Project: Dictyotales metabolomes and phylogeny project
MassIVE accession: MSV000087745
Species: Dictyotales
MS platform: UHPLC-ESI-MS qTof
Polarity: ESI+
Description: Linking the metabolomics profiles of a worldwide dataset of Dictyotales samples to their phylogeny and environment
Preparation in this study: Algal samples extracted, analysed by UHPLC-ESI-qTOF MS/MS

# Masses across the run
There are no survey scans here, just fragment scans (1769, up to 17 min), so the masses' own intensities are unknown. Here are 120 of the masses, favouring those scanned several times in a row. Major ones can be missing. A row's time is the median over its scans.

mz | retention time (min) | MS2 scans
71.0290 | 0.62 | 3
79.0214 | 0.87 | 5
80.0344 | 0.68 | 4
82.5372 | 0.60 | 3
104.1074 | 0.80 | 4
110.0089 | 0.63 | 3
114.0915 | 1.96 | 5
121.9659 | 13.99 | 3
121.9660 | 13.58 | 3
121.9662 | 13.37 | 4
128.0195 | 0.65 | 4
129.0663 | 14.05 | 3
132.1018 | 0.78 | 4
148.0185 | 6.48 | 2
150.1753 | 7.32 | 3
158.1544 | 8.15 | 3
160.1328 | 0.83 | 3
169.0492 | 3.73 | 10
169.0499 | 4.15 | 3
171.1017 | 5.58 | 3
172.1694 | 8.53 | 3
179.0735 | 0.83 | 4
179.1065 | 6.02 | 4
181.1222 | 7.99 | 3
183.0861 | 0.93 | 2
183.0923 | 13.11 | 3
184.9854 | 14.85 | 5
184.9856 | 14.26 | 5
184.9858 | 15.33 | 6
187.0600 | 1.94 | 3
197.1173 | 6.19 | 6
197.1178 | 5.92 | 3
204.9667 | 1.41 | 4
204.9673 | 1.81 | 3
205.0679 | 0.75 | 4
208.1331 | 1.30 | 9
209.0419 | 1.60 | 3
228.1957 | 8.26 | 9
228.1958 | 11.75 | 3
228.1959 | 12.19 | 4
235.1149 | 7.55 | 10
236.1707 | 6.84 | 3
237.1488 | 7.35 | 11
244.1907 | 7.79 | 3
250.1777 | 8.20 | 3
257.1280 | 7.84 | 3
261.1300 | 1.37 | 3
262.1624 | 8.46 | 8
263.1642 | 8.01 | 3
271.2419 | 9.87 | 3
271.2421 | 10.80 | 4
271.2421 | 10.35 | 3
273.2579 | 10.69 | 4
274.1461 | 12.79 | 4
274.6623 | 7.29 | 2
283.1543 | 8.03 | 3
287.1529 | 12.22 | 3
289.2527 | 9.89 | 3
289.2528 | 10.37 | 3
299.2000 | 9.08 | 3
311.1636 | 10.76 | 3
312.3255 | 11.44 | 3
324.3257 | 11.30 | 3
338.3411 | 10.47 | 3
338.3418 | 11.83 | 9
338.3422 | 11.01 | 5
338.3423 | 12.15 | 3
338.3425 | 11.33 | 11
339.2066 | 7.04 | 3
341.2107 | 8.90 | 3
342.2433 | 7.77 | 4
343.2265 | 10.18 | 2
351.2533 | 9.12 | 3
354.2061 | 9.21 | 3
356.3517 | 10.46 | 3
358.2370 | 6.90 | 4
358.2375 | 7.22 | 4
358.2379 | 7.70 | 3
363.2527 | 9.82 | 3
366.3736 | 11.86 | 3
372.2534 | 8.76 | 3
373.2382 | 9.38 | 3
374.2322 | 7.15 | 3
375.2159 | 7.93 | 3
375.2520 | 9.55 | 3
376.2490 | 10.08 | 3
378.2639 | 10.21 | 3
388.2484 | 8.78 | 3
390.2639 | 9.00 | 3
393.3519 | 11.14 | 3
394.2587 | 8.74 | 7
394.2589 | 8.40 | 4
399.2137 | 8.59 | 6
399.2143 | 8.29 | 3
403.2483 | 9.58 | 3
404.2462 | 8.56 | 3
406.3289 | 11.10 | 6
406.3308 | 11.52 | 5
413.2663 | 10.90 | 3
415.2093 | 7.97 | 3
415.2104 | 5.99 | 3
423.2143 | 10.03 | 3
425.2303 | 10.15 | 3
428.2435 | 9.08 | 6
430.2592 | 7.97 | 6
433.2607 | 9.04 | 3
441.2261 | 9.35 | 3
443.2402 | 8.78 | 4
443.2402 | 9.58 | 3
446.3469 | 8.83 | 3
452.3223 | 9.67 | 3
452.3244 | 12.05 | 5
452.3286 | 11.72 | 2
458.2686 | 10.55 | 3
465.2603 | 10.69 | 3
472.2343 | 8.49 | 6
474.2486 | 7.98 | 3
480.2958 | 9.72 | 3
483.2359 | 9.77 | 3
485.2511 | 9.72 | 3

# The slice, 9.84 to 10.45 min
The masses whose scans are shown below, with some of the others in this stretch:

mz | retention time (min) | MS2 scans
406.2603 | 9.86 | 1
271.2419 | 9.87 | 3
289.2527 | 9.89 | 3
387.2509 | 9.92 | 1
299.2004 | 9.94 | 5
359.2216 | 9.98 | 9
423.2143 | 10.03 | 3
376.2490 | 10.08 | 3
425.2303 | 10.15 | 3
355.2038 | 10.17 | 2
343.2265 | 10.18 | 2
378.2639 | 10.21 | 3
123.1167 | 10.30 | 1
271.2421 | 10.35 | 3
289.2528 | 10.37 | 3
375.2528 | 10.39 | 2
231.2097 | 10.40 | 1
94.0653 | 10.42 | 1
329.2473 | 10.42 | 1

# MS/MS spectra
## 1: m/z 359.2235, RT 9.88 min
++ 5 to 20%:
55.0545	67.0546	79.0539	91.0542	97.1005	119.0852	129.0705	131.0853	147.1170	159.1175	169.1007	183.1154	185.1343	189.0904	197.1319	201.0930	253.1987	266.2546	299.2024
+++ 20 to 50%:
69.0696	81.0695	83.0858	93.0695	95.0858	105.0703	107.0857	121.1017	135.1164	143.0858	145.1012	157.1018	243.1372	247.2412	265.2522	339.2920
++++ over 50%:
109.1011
Assigned ions: 121.1017 C9H13+, 109.1011 C8H13+, 95.0858 C7H11+, 69.0696 C5H9+. The ion is C22H31O4+. Estimated probability 0.99.

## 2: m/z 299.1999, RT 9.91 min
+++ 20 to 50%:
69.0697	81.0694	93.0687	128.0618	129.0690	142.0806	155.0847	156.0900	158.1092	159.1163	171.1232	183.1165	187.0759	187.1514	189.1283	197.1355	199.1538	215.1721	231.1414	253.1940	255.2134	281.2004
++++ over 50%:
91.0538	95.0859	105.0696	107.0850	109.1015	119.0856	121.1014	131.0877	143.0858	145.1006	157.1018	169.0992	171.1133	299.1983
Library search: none. No formula scored well. Losses from the precursor: CH2O2 to 253.1940. Fragments with one fitting formula: 157.1018 C12H13+, 143.0858 C11H11+, 109.1015 C8H13+, 105.0696 C8H9+, 91.0538 C7H7+. Often a marker: 91.0538 (benzyl or tropylium); isomers are possible.

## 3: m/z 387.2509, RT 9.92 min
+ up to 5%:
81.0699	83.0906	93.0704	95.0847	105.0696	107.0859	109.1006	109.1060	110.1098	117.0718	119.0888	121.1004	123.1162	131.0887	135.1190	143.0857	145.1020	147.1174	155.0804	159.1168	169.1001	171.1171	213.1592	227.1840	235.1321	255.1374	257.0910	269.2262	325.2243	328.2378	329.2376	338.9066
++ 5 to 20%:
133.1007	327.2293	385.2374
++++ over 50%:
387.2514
Assigned product ions: 133.1007 C10H13+, 93.0704 C7H9+. Best ion formula, uncertain: C24H35O4+. Estimated probability 0.69.
Chance of each structure for C24H34O4 [M+H]+:
  Bufalin, CC12CCC(O)CC1CCC1C2CCC2(C)C(c3ccc(=O)oc3)CCC12O: 0.12
  other: 0.88

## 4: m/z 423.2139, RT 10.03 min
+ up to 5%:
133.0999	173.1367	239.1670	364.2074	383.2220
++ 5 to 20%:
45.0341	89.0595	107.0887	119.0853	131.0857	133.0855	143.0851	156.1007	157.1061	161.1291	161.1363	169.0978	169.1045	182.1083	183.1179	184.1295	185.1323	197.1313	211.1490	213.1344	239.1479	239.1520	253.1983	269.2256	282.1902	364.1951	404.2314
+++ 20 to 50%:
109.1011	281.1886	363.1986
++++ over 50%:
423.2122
Assigned product ions: 197.1313 C15H17+, 143.0851 C11H11+, 109.1011 C8H13+. Best ion formula, uncertain: C24H32NaO5+.

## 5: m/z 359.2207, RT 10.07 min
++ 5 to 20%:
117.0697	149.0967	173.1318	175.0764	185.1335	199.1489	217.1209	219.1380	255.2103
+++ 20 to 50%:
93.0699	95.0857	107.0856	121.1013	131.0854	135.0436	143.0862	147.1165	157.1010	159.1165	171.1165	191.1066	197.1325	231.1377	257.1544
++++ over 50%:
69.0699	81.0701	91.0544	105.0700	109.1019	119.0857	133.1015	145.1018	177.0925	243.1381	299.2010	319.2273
Fragment formulas: 145.1018 C11H13+, 105.0700 C8H9+. Level 3: related to the [M+H]+ ion of 9-hydroxy-1,4a-dimethyl-7-propan-2-yl-2,3,4,9,10,10a-hexahydrophenanthrene-1-carboxylic acid, CC(C)c1ccc2c(c1)C(O)CC1C(C)(C(=O)O)CCCC21C, with +C2H2O (+42.0106 Da). Likely C22H30O4, observed as [M+H]+. The scaffold is a hypothesis.

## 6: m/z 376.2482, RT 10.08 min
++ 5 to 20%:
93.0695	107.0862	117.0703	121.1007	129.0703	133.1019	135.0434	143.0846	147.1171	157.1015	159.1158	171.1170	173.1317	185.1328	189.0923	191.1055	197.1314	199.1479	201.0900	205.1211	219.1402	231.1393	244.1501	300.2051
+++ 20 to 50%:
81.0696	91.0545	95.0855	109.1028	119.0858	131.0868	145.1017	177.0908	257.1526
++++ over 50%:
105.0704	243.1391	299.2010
Peaks explained: 299.2010 C20H27O2+, 243.1391 C16H19O2+, 105.0704 C8H9+. Ion C22H34NO4+, likely [M+NH4]+ of C22H30O4; structure open. Estimated probability 0.96.

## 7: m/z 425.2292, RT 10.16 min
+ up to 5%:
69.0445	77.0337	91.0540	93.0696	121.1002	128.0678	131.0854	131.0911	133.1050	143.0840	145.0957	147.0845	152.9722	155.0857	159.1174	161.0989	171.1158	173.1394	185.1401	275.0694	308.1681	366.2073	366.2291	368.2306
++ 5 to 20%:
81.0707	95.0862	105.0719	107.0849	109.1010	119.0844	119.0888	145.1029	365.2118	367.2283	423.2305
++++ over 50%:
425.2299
Fragments: 367.2283 C24H31O3+, 95.0862 C7H11+. Best ion formula, uncertain: C24H34NaO5+.

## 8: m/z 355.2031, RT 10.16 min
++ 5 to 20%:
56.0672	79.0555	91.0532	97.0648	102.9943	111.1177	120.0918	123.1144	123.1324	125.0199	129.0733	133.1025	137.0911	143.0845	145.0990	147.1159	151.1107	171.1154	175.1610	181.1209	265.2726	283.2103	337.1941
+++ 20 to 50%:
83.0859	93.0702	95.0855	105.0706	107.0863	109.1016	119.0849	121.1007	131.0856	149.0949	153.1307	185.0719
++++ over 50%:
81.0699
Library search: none. No formula scored well. Fragments with one fitting formula: 131.0856 C10H11+, 121.1007 C9H13+, 109.1016 C8H13+, 107.0863 C8H11+, 81.0699 C6H9+.

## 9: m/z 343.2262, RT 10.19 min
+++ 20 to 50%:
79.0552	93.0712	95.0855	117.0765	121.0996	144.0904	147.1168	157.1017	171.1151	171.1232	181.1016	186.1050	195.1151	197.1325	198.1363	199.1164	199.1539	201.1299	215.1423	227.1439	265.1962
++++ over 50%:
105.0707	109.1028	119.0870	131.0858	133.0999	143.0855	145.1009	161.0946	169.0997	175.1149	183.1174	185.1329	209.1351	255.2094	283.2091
Assigned product ions: 255.2094 C19H27+, 185.1329 C14H17+, 145.1009 C11H13+, 143.0855 C11H11+, 131.0858 C10H11+, 105.0707 C8H9+. The ion is C22H31O3+.

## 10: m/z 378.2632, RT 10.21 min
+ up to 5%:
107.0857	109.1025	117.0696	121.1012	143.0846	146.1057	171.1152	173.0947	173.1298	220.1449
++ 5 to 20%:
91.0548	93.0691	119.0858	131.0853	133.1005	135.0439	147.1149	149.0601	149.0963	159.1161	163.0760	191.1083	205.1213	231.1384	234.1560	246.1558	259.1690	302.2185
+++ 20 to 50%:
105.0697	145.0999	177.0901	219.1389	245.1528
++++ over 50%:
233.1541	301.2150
Fragments: 301.2150 C20H29O2+, 245.1528 C16H21O2+, 233.1541 C15H21O2+, 105.0697 C8H9+. Ion C22H36NO4+, likely [M+NH4]+ of C22H32O4; structure open. Estimated probability 0.98.

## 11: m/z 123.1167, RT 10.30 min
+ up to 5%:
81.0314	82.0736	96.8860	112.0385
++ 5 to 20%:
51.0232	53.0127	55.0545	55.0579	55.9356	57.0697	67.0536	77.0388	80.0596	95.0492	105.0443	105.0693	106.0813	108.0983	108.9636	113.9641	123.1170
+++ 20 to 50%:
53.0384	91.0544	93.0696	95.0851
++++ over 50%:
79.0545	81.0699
Fragment formulas: 95.0851 C7H11+, 93.0696 C7H9+, 81.0699 C6H9+, 79.0545 C6H7+, 67.0536 C5H7+, 53.0384 C4H5+. The ion is C9H15+. Estimated probability 0.99.

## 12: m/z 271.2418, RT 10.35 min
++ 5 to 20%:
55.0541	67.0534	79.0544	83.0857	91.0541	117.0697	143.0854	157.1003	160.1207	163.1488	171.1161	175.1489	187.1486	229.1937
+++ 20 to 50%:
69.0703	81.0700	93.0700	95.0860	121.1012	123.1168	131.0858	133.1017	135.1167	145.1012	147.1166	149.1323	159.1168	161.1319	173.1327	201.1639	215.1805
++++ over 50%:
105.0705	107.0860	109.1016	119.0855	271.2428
Peaks explained: 119.0855 C9H11+, 105.0705 C8H9+. The ion is C20H31+. Estimated probability 1.00.

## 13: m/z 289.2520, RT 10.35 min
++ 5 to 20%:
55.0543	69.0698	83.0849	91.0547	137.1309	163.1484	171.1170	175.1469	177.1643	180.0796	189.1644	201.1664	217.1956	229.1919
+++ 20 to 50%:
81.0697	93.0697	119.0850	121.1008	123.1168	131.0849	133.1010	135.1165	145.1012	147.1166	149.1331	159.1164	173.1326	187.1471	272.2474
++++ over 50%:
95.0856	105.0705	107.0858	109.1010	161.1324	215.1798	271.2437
Assigned product ions: 215.1798 C16H23+, 109.1010 C8H13+, 107.0858 C8H11+, 95.0856 C7H11+. The ion is C20H33O+. Estimated probability 1.00.

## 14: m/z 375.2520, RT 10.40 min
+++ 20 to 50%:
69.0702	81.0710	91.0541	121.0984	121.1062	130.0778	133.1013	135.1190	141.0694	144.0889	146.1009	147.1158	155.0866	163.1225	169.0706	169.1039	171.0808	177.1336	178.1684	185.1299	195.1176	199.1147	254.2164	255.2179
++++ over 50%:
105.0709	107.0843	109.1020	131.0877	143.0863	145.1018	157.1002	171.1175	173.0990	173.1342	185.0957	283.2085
Fragment formulas: 185.0957 C13H13O+, 171.1175 C13H15+, 157.1002 C12H13+, 145.1018 C11H13+, 143.0863 C11H11+, 109.1020 C8H13+. The ion is C23H35O4+.

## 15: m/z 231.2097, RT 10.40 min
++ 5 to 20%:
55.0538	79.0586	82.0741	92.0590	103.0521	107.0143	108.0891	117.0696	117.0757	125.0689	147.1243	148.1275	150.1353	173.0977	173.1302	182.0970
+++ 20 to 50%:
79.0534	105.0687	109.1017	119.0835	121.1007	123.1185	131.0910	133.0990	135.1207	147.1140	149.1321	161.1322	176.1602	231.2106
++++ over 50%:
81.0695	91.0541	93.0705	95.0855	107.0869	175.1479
Peaks explained: 175.1479 C13H19+, 95.0855 C7H11+, 93.0705 C7H9+, 81.0695 C6H9+. The ion is C17H27+.

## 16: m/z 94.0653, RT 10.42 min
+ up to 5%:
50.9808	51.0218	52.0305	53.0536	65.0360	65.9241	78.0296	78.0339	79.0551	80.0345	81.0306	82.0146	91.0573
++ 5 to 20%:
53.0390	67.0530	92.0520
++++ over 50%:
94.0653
The ion is C6H8N+. This scan alone may not settle the call.

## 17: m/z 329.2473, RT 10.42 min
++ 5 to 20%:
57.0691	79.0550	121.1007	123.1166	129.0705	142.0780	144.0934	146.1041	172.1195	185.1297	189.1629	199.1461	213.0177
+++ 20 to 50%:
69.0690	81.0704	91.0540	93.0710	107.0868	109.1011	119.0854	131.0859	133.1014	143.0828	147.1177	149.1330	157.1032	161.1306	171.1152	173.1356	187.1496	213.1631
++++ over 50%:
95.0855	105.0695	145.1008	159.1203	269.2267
The ion is C22H33O2+. Estimated probability 1.00.

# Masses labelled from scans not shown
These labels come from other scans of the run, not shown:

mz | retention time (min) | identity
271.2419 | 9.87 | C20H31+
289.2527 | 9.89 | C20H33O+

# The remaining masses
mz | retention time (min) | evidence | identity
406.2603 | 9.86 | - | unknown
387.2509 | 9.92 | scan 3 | tentatively C24H35O4+
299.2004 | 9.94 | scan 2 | unknown
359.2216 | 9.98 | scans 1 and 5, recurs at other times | probably C22H30O4 [M+H]+ (perhaps background, or a peak's tail)
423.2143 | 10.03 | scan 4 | tentatively C24H32NaO5+
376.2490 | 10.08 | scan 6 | probably C22H30O4 [M+NH4]+
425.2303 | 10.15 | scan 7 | tentatively C24H34NaO5+
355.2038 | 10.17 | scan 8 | unknown
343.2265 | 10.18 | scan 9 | probably C22H31O3+
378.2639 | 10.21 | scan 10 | probably C22H32O4 [M+NH4]+
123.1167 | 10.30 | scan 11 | C9H15+
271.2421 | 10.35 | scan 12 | C20H31+
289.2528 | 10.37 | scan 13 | C20H33O+
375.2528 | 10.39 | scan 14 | probably C23H35O4+
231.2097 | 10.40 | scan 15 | probably C17H27+
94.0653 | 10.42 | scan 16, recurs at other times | probably C6H8N+ (perhaps background, or a peak's tail)
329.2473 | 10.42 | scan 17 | C22H33O2+